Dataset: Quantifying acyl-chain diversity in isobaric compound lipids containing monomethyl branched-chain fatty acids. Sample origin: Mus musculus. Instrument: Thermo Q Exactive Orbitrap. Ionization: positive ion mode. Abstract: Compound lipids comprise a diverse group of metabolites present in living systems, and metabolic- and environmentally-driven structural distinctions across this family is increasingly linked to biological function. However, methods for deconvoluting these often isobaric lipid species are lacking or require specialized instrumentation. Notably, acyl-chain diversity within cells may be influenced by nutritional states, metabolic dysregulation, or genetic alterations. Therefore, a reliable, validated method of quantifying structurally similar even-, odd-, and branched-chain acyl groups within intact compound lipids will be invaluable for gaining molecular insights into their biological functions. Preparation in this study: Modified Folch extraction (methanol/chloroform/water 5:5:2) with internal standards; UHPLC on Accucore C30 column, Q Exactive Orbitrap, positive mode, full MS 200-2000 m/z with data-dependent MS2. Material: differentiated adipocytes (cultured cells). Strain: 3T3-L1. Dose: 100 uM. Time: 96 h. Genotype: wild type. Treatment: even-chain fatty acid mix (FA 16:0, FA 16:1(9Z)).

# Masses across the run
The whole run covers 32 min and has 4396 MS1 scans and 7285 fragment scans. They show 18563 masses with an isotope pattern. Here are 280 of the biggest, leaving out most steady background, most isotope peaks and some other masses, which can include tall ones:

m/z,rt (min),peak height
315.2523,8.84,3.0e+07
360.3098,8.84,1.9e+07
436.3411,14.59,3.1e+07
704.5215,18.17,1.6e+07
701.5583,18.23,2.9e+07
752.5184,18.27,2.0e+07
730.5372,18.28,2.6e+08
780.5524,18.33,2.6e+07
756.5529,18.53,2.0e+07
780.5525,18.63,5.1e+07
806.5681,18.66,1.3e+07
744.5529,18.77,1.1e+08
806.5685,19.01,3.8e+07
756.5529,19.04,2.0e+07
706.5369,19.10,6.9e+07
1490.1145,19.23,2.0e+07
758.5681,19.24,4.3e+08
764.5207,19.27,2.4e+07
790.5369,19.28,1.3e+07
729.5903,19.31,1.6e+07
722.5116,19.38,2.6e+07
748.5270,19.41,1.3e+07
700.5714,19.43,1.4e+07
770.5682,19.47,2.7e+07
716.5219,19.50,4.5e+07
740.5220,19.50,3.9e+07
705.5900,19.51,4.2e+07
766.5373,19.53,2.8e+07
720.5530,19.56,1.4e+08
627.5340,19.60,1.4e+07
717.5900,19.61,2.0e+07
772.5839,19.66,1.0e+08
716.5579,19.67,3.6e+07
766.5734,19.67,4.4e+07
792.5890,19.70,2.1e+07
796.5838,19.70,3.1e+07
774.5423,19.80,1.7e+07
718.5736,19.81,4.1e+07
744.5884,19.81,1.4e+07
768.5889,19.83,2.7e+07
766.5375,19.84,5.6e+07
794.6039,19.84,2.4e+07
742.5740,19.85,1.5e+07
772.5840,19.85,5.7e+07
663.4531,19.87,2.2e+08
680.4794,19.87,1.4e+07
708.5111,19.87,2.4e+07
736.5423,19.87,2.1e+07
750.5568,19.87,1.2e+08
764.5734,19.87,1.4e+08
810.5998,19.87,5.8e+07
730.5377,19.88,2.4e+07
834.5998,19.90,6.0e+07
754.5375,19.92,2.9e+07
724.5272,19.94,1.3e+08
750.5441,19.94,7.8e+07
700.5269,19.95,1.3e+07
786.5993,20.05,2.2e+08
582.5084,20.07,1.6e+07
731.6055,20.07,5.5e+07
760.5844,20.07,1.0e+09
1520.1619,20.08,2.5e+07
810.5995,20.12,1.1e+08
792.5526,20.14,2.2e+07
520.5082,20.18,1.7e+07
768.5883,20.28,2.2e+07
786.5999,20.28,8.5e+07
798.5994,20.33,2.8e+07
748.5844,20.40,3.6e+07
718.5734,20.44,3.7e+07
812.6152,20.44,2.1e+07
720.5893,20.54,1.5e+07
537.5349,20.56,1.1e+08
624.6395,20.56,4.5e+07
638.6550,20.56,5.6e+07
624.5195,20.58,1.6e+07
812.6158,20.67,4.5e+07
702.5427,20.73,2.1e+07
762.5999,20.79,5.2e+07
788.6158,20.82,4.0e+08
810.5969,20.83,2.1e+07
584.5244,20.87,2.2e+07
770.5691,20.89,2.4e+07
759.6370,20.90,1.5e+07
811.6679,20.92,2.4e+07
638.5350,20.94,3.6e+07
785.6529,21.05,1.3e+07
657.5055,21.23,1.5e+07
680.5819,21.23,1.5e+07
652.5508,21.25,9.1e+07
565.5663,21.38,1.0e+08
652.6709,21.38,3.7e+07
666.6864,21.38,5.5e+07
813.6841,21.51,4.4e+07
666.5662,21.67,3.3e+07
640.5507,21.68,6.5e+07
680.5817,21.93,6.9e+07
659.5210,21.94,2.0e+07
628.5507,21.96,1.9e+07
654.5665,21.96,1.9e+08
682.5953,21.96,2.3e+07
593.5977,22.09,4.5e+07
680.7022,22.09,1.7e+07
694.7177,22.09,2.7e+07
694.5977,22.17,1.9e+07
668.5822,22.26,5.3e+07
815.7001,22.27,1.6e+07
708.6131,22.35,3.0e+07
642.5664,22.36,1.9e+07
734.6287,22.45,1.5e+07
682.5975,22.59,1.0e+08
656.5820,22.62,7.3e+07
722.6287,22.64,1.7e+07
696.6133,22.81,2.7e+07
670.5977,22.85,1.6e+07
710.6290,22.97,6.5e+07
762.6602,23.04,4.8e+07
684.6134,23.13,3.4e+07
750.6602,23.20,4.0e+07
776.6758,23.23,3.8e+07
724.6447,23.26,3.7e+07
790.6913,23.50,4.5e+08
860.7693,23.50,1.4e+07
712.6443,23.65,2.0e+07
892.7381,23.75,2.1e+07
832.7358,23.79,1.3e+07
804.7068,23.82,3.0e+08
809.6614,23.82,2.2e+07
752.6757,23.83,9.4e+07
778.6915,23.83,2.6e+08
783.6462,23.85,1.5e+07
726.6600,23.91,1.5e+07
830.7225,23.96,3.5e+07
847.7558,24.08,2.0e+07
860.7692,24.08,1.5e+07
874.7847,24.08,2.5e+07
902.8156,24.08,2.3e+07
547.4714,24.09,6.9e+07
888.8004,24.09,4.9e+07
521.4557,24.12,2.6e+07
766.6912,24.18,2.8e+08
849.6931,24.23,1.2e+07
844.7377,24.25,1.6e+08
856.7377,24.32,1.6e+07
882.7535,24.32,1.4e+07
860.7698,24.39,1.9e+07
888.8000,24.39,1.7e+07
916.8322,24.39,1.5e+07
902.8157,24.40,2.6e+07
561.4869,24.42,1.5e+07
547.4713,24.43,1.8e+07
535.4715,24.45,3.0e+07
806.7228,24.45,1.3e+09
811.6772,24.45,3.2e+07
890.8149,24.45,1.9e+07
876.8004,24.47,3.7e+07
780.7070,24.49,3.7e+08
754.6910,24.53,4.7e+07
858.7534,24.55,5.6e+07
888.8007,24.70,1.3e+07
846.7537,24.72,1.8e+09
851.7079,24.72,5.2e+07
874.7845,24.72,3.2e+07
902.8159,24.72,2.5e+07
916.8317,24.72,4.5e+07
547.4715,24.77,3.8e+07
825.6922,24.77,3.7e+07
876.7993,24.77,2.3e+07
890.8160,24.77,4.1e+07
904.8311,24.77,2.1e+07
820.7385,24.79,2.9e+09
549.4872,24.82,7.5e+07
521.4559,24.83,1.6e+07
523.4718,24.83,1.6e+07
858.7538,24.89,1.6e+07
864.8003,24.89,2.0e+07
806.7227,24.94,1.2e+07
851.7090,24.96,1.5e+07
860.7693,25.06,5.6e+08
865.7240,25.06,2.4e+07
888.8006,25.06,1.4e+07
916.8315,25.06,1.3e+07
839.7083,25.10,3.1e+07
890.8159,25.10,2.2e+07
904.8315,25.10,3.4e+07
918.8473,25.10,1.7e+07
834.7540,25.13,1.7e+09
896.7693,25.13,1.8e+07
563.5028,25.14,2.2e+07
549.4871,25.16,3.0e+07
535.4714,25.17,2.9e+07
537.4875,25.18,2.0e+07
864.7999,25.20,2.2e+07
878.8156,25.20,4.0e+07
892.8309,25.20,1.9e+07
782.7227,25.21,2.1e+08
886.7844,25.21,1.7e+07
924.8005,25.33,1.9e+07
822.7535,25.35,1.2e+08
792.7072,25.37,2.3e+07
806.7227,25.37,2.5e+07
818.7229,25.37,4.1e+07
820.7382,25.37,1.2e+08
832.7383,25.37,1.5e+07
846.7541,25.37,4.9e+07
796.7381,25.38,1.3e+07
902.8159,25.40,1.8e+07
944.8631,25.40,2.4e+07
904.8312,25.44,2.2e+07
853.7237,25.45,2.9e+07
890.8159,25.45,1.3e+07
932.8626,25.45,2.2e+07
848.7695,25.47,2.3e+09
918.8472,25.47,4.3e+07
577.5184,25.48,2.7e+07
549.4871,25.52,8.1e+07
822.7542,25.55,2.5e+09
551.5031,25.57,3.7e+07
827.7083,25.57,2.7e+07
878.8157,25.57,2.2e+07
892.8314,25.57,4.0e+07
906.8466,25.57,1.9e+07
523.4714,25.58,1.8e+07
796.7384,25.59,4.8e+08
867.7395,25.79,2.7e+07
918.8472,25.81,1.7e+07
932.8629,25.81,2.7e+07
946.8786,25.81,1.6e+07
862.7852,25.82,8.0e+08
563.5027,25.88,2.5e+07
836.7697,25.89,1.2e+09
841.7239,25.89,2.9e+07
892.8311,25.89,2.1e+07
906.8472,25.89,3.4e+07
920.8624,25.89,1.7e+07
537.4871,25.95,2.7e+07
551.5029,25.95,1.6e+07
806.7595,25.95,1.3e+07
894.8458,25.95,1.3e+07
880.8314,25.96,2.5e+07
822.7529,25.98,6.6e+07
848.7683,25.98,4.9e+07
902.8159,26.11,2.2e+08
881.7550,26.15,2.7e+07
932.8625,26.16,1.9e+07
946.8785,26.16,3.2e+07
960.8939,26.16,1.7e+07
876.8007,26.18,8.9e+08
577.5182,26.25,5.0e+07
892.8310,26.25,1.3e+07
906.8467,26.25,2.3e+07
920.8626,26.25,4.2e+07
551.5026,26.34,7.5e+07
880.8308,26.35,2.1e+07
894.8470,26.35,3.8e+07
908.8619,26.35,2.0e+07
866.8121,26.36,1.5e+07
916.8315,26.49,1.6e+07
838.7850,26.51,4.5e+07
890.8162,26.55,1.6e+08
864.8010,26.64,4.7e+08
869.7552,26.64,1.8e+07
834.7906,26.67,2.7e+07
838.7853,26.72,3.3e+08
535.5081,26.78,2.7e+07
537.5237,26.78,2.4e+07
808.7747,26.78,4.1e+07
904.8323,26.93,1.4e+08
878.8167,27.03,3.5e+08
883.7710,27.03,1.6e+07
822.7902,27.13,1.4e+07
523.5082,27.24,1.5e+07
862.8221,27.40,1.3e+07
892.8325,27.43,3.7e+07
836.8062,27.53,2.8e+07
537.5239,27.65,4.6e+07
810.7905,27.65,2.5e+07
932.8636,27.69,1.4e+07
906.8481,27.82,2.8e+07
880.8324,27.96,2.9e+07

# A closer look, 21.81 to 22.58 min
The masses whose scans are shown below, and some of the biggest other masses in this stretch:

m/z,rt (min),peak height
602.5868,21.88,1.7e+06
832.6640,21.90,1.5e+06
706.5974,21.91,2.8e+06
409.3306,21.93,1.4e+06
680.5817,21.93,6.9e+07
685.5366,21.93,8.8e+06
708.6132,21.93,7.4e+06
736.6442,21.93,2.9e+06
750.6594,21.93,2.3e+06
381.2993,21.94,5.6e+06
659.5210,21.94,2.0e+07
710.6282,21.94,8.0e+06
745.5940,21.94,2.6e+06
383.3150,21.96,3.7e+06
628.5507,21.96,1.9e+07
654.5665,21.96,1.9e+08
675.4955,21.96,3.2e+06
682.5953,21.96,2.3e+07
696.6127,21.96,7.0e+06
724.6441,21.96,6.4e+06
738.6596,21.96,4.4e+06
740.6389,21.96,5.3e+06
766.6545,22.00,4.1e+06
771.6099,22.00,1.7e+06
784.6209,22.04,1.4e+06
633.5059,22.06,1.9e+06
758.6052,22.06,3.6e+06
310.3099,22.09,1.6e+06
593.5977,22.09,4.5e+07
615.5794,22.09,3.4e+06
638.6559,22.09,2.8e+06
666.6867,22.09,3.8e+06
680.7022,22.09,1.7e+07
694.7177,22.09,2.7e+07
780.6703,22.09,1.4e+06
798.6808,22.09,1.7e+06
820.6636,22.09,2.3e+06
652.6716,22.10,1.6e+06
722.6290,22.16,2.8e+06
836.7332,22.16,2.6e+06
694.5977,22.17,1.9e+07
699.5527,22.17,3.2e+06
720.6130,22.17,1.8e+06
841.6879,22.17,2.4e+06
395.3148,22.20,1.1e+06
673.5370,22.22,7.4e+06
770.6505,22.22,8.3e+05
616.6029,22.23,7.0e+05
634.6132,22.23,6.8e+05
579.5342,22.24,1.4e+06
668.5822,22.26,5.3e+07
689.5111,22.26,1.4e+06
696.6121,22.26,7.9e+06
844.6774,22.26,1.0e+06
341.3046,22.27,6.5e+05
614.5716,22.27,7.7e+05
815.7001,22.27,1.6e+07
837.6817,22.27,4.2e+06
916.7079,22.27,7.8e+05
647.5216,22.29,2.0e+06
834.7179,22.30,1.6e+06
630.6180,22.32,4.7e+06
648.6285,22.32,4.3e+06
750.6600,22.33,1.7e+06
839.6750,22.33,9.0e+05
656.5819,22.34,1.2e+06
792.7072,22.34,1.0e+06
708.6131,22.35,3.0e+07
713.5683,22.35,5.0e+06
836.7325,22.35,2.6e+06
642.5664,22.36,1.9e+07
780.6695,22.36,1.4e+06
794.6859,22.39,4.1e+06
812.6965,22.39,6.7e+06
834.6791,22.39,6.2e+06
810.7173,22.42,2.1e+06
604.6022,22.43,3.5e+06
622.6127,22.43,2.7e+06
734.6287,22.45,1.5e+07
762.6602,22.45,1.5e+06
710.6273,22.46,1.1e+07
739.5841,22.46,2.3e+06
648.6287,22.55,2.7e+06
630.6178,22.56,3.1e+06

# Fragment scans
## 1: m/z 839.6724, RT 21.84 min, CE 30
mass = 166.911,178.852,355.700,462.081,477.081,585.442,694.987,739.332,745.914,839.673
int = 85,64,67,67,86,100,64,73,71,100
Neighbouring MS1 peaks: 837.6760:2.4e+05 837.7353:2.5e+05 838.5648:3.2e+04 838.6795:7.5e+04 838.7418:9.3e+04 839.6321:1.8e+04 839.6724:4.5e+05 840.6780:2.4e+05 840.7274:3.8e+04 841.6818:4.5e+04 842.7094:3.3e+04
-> Tentative composition C51H92NaO7+. Another ion of the same compound would help confirm this. Some main peaks are unassigned, so the spectrum may be mixed.

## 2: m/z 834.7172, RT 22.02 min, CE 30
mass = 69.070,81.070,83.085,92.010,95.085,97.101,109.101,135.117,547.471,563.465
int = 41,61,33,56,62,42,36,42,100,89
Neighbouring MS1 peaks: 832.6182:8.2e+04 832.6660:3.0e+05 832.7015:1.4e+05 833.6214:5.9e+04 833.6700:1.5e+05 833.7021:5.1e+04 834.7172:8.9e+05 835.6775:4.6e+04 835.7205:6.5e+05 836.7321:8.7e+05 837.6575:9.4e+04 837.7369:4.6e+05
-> Tentative composition C51H96NO7+.
Annotated peaks:
- 563.465: C35H63O5+
- 547.471: C35H63O4+
- 135.117: C10H15+
- 109.101: C8H13+
- 97.101: C7H13+
- 95.085: C7H11+
- 83.085: C6H11+
- 81.070: C6H9+
- 69.070: C5H9+

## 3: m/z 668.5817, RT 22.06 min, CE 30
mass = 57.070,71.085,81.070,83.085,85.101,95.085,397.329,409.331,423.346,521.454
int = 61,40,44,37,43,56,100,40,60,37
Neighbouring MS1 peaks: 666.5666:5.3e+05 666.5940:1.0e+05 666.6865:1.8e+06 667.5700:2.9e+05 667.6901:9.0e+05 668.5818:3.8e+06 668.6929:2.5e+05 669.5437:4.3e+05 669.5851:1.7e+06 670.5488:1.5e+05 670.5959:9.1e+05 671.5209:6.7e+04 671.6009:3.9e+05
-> Ion formula C40H78NO6+; adduct and structure open. (p = 0.95).
Annotated peaks:
- 521.454: C33H61O4+
- 423.346: C26H47O4+
- 409.331: C25H45O4+
- 397.329: C24H45O4+
- 95.085: C7H11+
- 85.101: C6H13+
- 83.085: C6H11+
- 81.070: C6H9+
- 71.085: C5H11+
- 57.070: C4H9+

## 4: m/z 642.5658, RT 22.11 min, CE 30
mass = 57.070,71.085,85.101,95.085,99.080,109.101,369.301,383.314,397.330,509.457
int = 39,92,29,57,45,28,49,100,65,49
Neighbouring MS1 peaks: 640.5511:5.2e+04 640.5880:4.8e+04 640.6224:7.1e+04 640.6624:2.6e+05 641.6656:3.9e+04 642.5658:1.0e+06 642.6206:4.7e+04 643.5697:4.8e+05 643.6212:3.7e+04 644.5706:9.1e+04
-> [M+NH4]+ of TG 35:0, C38H72O6 (rule-based lipid annotation).
Annotated peaks:
- 509.457: C32H61O4+
- 397.330: C24H45O4+
- 383.314: C23H43O4+
- 109.101: C8H13+
- 99.080: C6H11O+
- 95.085: C7H11+
- 85.101: C6H13+
- 71.085: C5H11+
- 57.070: C4H9+

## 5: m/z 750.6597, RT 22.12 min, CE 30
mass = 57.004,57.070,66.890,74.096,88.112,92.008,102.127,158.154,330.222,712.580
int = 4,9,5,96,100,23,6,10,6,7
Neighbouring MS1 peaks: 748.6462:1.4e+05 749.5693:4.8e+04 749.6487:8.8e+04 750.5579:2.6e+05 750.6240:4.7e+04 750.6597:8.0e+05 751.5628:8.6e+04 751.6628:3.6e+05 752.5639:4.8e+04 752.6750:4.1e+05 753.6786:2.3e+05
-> Precursor ion composition C46H88NO6+; no structure assigned.
Annotated peaks:
- 158.154: C9H20NO+
- 57.070: C4H9+

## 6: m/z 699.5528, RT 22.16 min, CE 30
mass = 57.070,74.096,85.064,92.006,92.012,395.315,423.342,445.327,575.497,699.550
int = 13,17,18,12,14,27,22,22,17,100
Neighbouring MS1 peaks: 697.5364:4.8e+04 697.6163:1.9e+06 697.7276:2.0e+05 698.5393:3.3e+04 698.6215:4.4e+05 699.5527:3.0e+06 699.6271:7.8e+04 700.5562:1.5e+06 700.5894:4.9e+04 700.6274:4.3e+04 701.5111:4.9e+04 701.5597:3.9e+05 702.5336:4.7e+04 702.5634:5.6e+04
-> Tentative composition C42H76NaO6+.
Annotated peaks:
- 699.550: C42H76NaO6+ (precursor)
- 445.327: C26H46NaO4+
- 423.342: C24H48NaO4+
- 395.315: C24H43O4+
- 85.064: C5H9O+
- 57.070: C4H9+

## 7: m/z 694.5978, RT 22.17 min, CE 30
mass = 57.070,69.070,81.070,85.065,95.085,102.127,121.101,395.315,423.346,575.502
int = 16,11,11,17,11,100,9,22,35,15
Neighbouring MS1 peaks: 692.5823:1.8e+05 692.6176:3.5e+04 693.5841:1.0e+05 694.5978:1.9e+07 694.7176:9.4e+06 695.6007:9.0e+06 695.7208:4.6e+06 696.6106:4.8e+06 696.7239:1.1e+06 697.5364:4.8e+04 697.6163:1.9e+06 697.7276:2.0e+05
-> Tentative composition C42H80NO6+. (p = 0.87).
Annotated peaks:
- 575.502: C37H67O4+
- 423.346: C26H47O4+
- 395.315: C24H43O4+
- 121.101: C9H13+
- 95.085: C7H11+
- 85.065: C5H9O+
- 81.070: C6H9+
- 69.070: C5H9+
- 57.070: C4H9+

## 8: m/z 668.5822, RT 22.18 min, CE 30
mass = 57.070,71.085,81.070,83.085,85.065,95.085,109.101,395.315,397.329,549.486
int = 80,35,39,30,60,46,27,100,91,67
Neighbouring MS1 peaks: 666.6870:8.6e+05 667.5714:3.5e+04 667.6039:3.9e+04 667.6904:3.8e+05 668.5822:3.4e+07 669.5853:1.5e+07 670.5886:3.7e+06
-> triacylglycerol; TG 37:1; C40H74O6; [M+NH4]+.
Annotated peaks:
- 549.486: C35H65O4+
- 397.329: C24H45O4+
- 395.315: C24H43O4+
- 109.101: C8H13+
- 95.085: C7H11+
- 85.065: C5H9O+
- 83.085: C6H11+
- 81.070: C6H9+
- 71.085: C5H11+
- 57.070: C4H9+

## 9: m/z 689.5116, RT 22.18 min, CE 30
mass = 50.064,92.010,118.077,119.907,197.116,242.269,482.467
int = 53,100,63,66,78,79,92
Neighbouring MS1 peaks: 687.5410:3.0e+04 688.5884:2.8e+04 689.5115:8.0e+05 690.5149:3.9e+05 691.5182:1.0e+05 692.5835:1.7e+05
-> Elutes with scan 8, and together they fit one molecule, C40H74O6, as [M+NH4]+ there and [M+K]+ here. So this ion is probably C40H74KO6+.
Annotated peaks:
- 197.116: C11H17O3+
- 118.077: C9H10+•

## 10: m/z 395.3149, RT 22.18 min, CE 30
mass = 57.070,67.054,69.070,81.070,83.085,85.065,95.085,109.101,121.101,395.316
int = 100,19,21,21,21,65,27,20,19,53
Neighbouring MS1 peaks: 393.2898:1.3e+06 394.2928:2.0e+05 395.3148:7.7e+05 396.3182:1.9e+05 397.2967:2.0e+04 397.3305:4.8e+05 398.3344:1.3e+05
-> Comes out with scan 8, which has this ion among its fragments, so it may be a piece broken off in the ion source. Without that clue: Tentative composition C24H43O4+. May be an in-source fragment. (p = 0.81).
Annotated peaks:
- 395.316: C24H43O4+ (precursor)
- 121.101: C9H13+
- 109.101: C8H13+
- 95.085: C7H11+
- 85.065: C5H9O+
- 83.085: C6H11+
- 81.070: C6H9+
- 69.070: C5H9+
- 67.054: C5H7+
- 57.070: C4H9+

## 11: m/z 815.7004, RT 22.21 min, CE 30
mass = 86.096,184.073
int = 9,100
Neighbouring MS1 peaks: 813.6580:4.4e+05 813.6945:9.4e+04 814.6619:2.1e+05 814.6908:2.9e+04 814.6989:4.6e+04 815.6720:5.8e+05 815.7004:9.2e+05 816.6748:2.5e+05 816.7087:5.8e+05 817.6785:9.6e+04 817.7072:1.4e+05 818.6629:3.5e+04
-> Fragments are those of a sphingomyelin. Mass fits SM 42:1;O2, C47H95N2O6P, as [M+H]+.
Annotated peaks:
- 184.073: C5H15NO4P+
- 86.096: C5H12N+

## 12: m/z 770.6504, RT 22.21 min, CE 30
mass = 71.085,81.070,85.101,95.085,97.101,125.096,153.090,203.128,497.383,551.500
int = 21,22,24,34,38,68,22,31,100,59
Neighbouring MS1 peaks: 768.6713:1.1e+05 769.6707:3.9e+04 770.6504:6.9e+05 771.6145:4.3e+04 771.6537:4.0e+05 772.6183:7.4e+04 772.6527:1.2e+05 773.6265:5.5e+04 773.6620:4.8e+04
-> Fragments with one fitting formula: 125.096 C8H13O+, 97.101 C7H13+, 95.085 C7H11+, 85.101 C6H13+, 81.070 C6H9+, 71.085 C5H11+.

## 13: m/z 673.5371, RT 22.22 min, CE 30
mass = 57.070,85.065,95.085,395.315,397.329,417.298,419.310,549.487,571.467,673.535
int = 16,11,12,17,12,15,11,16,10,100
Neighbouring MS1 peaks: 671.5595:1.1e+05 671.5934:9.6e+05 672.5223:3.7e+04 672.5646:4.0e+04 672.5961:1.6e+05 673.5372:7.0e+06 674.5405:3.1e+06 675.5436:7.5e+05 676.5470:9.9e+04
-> Comes out with scan 8, and the two masses fit one molecule, C40H74O6, as [M+NH4]+ there and [M+Na]+ here. The ion is then C40H74NaO6+.
Annotated peaks:
- 673.535: C40H74NaO6+ (precursor)
- 571.467: C35H64NaO4+
- 549.487: C35H65O4+
- 417.298: C24H42NaO4+
- 395.315: C24H43O4+
- 95.085: C7H11+
- 85.065: C5H9O+
- 57.070: C4H9+

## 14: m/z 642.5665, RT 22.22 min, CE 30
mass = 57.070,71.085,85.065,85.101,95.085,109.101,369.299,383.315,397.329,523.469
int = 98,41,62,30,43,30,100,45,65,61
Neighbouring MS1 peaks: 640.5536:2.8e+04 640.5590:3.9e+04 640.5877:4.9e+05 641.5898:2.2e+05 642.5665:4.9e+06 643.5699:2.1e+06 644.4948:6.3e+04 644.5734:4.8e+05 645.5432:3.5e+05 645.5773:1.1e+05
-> Tentative composition C38H76NO6+.
Annotated peaks:
- 523.469: C33H63O4+
- 397.329: C24H45O4+
- 383.315: C23H43O4+
- 369.299: C22H41O4+
- 109.101: C8H13+
- 95.085: C7H11+
- 85.101: C6H13+
- 85.065: C5H9O+
- 71.085: C5H11+
- 57.070: C4H9+

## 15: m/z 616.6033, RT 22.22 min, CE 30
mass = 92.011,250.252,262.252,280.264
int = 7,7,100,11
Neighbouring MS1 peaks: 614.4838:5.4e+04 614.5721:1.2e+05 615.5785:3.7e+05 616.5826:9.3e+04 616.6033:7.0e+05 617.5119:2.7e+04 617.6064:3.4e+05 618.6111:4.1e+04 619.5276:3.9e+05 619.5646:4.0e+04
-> A weak lead: Cer 41:2;O2, C41H79NO3, [M+H-H2O]+. (p = 0.56).
Annotated peaks:
- 280.264: C18H34NO+
- 262.252: C18H32N+
- 250.252: C17H32N+

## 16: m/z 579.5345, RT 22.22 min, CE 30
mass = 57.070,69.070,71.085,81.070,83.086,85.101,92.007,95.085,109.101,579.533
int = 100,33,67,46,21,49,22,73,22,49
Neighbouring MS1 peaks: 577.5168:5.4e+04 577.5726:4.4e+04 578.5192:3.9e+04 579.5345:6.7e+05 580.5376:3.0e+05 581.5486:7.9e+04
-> Ion formula C37H71O4+; adduct and structure open. (p = 1.00). Class: Glycerolipids.
Annotated peaks:
- 579.533: C37H71O4+ (precursor)
- 109.101: C8H13+
- 95.085: C7H11+
- 85.101: C6H13+
- 83.086: C6H11+
- 81.070: C6H9+
- 71.085: C5H11+
- 69.070: C5H9+
- 57.070: C4H9+

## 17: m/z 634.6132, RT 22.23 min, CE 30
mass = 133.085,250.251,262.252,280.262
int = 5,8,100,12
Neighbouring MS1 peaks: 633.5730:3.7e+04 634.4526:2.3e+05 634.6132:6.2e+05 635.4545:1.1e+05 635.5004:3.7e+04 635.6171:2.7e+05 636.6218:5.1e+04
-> A weak lead: Cer 41:2;O2, C41H79NO3, [M+H]+. (p = 0.66).
Annotated peaks:
- 280.262: C18H34NO+
- 262.252: C18H32N+

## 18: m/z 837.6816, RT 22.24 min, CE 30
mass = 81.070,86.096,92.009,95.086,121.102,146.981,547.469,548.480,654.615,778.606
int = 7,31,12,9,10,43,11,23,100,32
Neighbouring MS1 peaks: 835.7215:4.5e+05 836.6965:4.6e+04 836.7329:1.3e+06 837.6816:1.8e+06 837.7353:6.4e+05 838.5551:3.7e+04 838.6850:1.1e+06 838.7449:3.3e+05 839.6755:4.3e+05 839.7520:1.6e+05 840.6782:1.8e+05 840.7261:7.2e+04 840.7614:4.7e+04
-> Appears at about the same time as scan 11, and together they fit one molecule, C47H95N2O6P, as [M+H]+ there and [M+Na]+ here. Probably SM 42:1;O2, C47H95N2O6P, as [M+Na]+. A better scan would help confirm this. (p = 0.78).
Annotated peaks:
- 778.606: C44H86NNaO6P+ loss of C3H9N
- 548.480: C31H67NO4P+
- 146.981: C2H5NaO4P+
- 121.102: C9H13+
- 95.086: C7H11+
- 86.096: C5H12N+
- 81.070: C6H9+

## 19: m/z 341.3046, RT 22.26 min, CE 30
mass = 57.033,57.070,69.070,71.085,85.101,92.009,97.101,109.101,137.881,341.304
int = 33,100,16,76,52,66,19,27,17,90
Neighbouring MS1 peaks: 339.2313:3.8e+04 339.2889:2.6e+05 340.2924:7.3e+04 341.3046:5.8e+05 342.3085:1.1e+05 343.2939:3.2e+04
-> Probably MG 18:0, C21H42O4, as [M+H-H2O]+. (p = 0.83).
Annotated peaks:
- 341.304: C21H41O3+ (precursor)
- 109.101: C8H13+
- 97.101: C7H13+
- 85.101: C6H13+
- 71.085: C5H11+
- 69.070: C5H9+
- 57.070: C4H9+
- 57.033: C3H5O+

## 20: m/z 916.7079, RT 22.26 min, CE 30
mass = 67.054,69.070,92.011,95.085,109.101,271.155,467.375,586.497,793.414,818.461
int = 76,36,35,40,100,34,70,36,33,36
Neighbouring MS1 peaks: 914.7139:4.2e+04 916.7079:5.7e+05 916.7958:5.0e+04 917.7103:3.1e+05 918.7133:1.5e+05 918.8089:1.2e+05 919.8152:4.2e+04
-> Fragments with one fitting formula: 109.101 C8H13+, 95.085 C7H11+, 69.070 C5H9+, 67.054 C5H7+.

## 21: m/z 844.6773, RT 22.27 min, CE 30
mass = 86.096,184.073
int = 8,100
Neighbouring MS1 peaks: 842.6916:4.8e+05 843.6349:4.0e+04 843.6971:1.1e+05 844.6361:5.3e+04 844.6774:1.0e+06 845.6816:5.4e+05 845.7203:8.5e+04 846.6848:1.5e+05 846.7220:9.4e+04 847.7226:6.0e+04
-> [M+H]+ of PC 40:1, C48H94NO8P (rule-based lipid annotation).
Annotated peaks:
- 184.073: C5H15NO4P+
- 86.096: C5H12N+

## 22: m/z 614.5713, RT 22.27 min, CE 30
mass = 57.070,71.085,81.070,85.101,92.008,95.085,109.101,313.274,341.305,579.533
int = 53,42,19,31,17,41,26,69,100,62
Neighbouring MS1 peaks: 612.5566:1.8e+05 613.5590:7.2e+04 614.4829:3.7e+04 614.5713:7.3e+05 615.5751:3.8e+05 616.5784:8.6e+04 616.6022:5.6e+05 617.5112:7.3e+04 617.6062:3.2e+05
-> [M+NH4]+ of DG 16:0_18:0, C37H72O5 (rule-based lipid annotation).
Annotated peaks:
- 579.533: C37H71O4+ loss of H2O + NH3
- 341.305: C21H41O3+
- 313.274: C19H37O3+
- 109.101: C8H13+
- 95.085: C7H11+
- 85.101: C6H13+
- 81.070: C6H9+
- 71.085: C5H11+
- 57.070: C4H9+

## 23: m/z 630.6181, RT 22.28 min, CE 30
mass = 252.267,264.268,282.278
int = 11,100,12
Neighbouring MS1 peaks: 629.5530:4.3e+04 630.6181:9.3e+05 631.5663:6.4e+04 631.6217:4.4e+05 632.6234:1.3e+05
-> Fragments are those of a ceramide. Mass fits Cer 18:1;O2/24:1, C42H81NO3, as [M+H-H2O]+. Double-bond positions are not determined.
Annotated peaks:
- 282.278: C18H36NO+
- 264.268: C18H34N+
- 252.267: C17H34N+

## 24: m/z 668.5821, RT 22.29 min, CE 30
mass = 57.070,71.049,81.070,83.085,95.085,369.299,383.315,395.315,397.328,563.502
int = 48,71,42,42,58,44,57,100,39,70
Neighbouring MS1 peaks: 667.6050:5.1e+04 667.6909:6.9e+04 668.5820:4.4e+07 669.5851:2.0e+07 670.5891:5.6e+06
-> Ion C40H78NO6+, likely [M+NH4]+ of C40H74O6; structure open. (p = 0.97). Class: Glycerolipids.
Annotated peaks:
- 563.502: C36H67O4+
- 395.315: C24H43O4+
- 383.315: C23H43O4+
- 369.299: C22H41O4+
- 95.085: C7H11+
- 83.085: C6H11+
- 81.070: C6H9+
- 71.049: C4H7O+
- 57.070: C4H9+

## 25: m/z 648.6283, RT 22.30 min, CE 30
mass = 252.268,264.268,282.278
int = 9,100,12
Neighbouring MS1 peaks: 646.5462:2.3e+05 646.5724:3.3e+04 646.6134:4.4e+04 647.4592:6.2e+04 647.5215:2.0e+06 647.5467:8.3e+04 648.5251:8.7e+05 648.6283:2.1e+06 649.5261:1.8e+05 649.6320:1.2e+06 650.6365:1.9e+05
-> Cer 18:1;O2/24:1, C42H81NO3, [M+H]+; ceramide by its class-specific fragments.
Annotated peaks:
- 282.278: C18H36NO+
- 264.268: C18H34N+
- 252.268: C17H34N+

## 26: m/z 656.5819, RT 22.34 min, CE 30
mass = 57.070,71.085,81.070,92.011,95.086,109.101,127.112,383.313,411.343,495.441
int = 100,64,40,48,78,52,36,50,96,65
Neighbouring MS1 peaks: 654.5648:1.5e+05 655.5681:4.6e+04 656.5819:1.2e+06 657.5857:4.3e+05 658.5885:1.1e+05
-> Ion C39H78NO6+, likely [M+NH4]+ of C39H74O6; structure open. (p = 0.96). Class: Glycerolipids.
Annotated peaks:
- 127.112: C8H15O+
- 109.101: C8H13+
- 95.086: C7H11+
- 81.070: C6H9+
- 71.085: C5H11+
- 57.070: C4H9+

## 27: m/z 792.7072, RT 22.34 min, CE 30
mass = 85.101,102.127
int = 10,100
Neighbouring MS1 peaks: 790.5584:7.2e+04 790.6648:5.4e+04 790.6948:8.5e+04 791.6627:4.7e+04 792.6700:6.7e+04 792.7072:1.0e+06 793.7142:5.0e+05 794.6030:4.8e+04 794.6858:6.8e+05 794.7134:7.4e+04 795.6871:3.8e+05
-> Tentative composition C49H94NO6+. (p = 0.54).
Annotated peaks:
- 102.127: C6H16N+
- 85.101: C6H13+

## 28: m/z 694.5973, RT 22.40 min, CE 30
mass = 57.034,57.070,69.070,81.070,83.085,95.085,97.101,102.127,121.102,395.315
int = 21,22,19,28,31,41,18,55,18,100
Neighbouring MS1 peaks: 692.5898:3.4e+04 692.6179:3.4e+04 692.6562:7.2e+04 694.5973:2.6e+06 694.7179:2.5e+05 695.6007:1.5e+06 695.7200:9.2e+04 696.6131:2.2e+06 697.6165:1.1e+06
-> Ion formula C42H80NO6+; adduct and structure open. (p = 0.96). Class: Glycerolipids.
Annotated peaks:
- 395.315: C24H43O4+
- 121.102: C9H13+
- 97.101: C7H13+
- 95.085: C7H11+
- 83.085: C6H11+
- 81.070: C6H9+
- 69.070: C5H9+
- 57.070: C4H9+
- 57.034: C3H5O+

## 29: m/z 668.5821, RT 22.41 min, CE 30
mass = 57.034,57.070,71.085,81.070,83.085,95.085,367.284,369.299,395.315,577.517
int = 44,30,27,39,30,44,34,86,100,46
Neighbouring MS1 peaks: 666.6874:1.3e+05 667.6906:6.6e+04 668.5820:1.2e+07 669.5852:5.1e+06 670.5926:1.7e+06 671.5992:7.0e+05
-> Tentative composition C40H78NO6+.
Annotated peaks:
- 577.517: C37H69O4+ loss of C3H9NO2
- 395.315: C24H43O4+
- 369.299: C22H41O4+
- 367.284: C22H39O4+
- 95.085: C7H11+
- 83.085: C6H11+
- 81.070: C6H9+
- 71.085: C5H11+
- 57.070: C4H9+
- 57.034: C3H5O+

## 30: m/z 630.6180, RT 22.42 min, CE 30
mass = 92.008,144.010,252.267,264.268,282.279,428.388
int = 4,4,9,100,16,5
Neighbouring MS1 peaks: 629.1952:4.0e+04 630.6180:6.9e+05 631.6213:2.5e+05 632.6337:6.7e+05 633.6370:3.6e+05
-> Cer 18:1;O2/24:1, C42H81NO3, [M+H-H2O]+; ceramide by its class-specific fragments.
Annotated peaks:
- 282.279: C18H36NO+
- 264.268: C18H34N+
- 252.267: C17H34N+

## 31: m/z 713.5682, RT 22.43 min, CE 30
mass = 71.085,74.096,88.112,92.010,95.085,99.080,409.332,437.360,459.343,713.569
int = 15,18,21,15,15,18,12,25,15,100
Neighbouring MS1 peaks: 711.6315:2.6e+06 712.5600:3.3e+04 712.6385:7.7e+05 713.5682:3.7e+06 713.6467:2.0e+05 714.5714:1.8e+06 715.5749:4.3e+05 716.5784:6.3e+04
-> Ion C43H78NaO6+, likely [M+Na]+ of C43H78O6; structure open. (p = 0.93).
Annotated peaks:
- 713.569: C43H78NaO6+ (precursor)
- 459.343: C27H48NaO4+
- 99.080: C6H11O+
- 95.085: C7H11+
- 71.085: C5H11+

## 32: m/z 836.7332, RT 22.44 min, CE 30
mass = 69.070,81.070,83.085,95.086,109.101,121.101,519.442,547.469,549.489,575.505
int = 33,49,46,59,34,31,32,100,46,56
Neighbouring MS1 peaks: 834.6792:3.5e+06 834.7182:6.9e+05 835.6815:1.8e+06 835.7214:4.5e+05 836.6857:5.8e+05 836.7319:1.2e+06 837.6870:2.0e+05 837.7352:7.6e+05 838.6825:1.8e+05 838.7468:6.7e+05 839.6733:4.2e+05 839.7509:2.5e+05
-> Tentative composition C51H98NO7+. (p = 0.81).
Annotated peaks:
- 121.101: C9H13+
- 109.101: C8H13+
- 95.086: C7H11+
- 83.085: C6H11+
- 81.070: C6H9+
- 69.070: C5H9+

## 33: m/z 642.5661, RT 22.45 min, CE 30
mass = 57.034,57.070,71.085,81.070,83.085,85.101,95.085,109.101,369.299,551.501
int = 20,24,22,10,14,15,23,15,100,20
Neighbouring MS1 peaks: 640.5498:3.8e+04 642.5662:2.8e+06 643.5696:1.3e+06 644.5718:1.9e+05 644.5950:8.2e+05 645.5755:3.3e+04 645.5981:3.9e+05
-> Ion C38H76NO6+, likely [M+NH4]+ of C38H72O6; structure open. (p = 0.96).
Annotated peaks:
- 551.501: C35H67O4+ loss of C3H9NO2
- 369.299: C22H41O4+
- 109.101: C8H13+
- 95.085: C7H11+
- 85.101: C6H13+
- 83.085: C6H11+
- 81.070: C6H9+
- 71.085: C5H11+
- 57.070: C4H9+
- 57.034: C3H5O+

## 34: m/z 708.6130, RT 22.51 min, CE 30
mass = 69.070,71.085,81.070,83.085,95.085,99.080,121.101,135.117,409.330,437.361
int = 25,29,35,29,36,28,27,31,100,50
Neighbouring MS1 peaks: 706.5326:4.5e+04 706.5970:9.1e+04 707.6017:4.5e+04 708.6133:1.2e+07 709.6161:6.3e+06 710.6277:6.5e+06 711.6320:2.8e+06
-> Comes out with scan 31, and together they fit one molecule, C43H78O6, as [M+Na]+ there and [M+NH4]+ here. The ion is then C43H82NO6+.
Annotated peaks:
- 437.361: C27H49O4+
- 409.330: C25H45O4+
- 135.117: C10H15+
- 121.101: C9H13+
- 99.080: C6H11O+
- 95.085: C7H11+
- 83.085: C6H11+
- 81.070: C6H9+
- 71.085: C5H11+
- 69.070: C5H9+

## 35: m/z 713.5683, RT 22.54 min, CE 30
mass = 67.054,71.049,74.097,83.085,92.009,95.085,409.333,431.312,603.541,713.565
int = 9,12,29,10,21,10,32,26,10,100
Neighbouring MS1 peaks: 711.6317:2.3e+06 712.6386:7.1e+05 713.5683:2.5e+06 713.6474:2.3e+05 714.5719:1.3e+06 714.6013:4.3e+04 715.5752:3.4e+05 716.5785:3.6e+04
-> Ion formula C43H78NaO6+; adduct and structure open. Another ion of the same compound would help confirm this. (p = 0.98).
Annotated peaks:
- 713.565: C43H78NaO6+ (precursor)
- 431.312: C25H44NaO4+
- 95.085: C7H11+
- 83.085: C6H11+
- 71.049: C4H7O+
- 67.054: C5H7+

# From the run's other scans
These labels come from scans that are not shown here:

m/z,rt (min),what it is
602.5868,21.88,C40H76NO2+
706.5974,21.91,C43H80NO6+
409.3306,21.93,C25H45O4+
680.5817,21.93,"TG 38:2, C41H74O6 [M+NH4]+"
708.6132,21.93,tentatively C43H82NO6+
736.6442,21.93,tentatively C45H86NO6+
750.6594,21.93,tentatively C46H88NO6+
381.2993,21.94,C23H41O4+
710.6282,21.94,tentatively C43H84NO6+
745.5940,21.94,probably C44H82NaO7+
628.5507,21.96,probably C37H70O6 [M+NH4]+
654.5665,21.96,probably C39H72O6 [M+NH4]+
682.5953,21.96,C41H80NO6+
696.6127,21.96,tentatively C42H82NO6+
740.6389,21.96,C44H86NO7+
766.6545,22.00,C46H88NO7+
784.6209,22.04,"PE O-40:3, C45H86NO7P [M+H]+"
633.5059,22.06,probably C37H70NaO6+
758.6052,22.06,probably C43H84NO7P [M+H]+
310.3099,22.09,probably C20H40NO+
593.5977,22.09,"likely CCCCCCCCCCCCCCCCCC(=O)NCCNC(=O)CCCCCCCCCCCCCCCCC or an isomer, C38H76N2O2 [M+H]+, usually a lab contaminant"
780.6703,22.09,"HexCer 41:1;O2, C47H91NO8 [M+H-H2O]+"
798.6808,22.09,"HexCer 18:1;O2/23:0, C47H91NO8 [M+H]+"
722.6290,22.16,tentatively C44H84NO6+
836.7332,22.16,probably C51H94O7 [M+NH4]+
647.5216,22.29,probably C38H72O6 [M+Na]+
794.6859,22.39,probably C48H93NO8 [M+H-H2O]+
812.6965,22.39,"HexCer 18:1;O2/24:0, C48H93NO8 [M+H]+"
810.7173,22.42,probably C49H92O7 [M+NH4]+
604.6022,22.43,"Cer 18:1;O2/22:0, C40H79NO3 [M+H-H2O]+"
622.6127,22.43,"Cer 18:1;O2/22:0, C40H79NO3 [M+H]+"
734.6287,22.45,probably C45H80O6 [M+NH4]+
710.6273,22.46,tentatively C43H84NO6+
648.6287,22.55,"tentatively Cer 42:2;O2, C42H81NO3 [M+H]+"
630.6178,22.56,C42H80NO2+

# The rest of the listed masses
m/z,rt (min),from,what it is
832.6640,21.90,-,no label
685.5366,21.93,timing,probably [M+Na]+ of the molecule that gives 680.5817 (TG 38:2)
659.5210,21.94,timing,probably [M+Na]+ of the molecule that gives 654.5665 (C39H72O6)
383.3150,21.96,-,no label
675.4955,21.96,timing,probably [M+K]+ of the molecule that gives 654.5665 (C39H72O6)
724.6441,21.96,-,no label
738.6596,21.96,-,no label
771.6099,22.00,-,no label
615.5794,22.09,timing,"probably [M+Na]+ of the molecule that gives 593.5977 (C38H76N2O2), usually a lab contaminant"
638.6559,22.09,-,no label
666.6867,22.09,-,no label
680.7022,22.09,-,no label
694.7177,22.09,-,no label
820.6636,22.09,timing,probably [M+Na]+ of the molecule that gives 798.6808 (HexCer 18:1;O2/23:0)
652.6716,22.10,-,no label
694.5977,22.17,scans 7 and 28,tentatively C42H80NO6+
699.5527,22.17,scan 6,tentatively C42H76NaO6+
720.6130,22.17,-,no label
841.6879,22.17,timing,probably [M+Na]+ of the molecule that gives 836.7332 (C51H94O7)
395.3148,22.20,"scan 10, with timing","C24H43O4+, probably an in-source fragment of the molecule that gives 699.5527 (tentatively C42H76NaO6+)"
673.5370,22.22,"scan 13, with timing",probably [M+Na]+ of the molecule that gives 668.5822 (TG 37:1)
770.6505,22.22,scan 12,no label
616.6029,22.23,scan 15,"tentatively Cer 41:2;O2, C41H79NO3 [M+H-H2O]+"
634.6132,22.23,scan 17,"tentatively Cer 41:2;O2, C41H79NO3 [M+H]+"
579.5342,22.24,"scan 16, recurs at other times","C37H71O4+ (perhaps background, or a peak's tail)"
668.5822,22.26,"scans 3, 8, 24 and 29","TG 37:1, C40H74O6 [M+NH4]+"
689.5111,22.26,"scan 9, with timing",probably [M+K]+ of the molecule that gives 668.5822 (TG 37:1)
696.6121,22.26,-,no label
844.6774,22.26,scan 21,"PC 40:1, C48H94NO8P [M+H]+"
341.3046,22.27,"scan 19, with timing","likely MG 18:0, C21H42O4 [M+H-H2O]+, though it may just be an in-source fragment of the molecule that gives 614.5716 (DG 16:0_18:0)"
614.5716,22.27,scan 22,"DG 16:0_18:0, C37H72O5 [M+NH4]+"
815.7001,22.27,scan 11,"SM 42:1;O2, C47H95N2O6P [M+H]+"
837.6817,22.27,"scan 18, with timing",probably [M+Na]+ of the molecule that gives 815.7001 (SM 42:1;O2)
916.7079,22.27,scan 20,no label
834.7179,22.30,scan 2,tentatively C51H96NO7+
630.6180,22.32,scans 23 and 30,"Cer 18:1;O2/24:1, C42H81NO3 [M+H-H2O]+"
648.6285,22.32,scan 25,"Cer 18:1;O2/24:1, C42H81NO3 [M+H]+"
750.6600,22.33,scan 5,C46H88NO6+
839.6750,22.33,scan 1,tentatively C51H92NaO7+ (the spectrum may be mixed)
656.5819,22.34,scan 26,probably C39H74O6 [M+NH4]+
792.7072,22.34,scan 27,tentatively C49H94NO6+
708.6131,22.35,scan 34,probably C43H78O6 [M+NH4]+
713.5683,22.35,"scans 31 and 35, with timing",probably [M+Na]+ of the molecule that gives 708.6131 (C43H78O6)
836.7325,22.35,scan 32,tentatively C51H98NO7+
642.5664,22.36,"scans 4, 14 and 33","TG 35:0, C38H72O6 [M+NH4]+"
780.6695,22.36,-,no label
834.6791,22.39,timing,probably [M+Na]+ of the molecule that gives 812.6965 (HexCer 18:1;O2/24:0)
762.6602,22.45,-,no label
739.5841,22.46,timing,probably [M+Na]+ of the molecule that gives 734.6287 (C45H80O6)

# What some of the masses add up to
- At 21.93 min, 2 masses probably come from one molecule, TG 38:2 (C41H74O6): 680.5817 [M+NH4]+ and 685.5366 [M+Na]+.
- At 21.96 min, 3 masses probably come from one molecule, C39H72O6: 654.5665 [M+NH4]+, 659.5210 [M+Na]+ and 675.4955 [M+K]+.
- At 22.09 min, 2 masses probably come from one molecule, likely CCCCCCCCCCCCCCCCCC(=O)NCCNC(=O)CCCCCCCCCCCCCCCCC or an isomer (C38H76N2O2), usually a lab contaminant: 593.5977 [M+H]+ and 615.5794 [M+Na]+.
- At 22.09 min, 2 masses probably come from one molecule, HexCer 18:1;O2/23:0 (C47H91NO8): 798.6808 [M+H]+ and 820.6636 [M+Na]+.
- At 22.16 min, 2 masses probably come from one molecule, C51H94O7: 836.7332 [M+NH4]+ and 841.6879 [M+Na]+.
- At 22.26 min, 3 masses probably come from one molecule, TG 37:1 (C40H74O6): 668.5822 [M+NH4]+, 673.5370 [M+Na]+ and 689.5111 [M+K]+.
- At 22.27 min, 2 masses probably come from one molecule, SM 42:1;O2 (C47H95N2O6P): 815.7001 [M+H]+ and 837.6817 [M+Na]+.
- At 22.35 min, 2 masses probably come from one molecule, C43H78O6: 708.6131 [M+NH4]+ and 713.5683 [M+Na]+.
- At 22.39 min, 2 masses probably come from one molecule, HexCer 18:1;O2/24:0 (C48H93NO8): 812.6965 [M+H]+ and 834.6791 [M+Na]+.
- At 22.45 min, 2 masses probably come from one molecule, C45H80O6: 734.6287 [M+NH4]+ and 739.5841 [M+Na]+.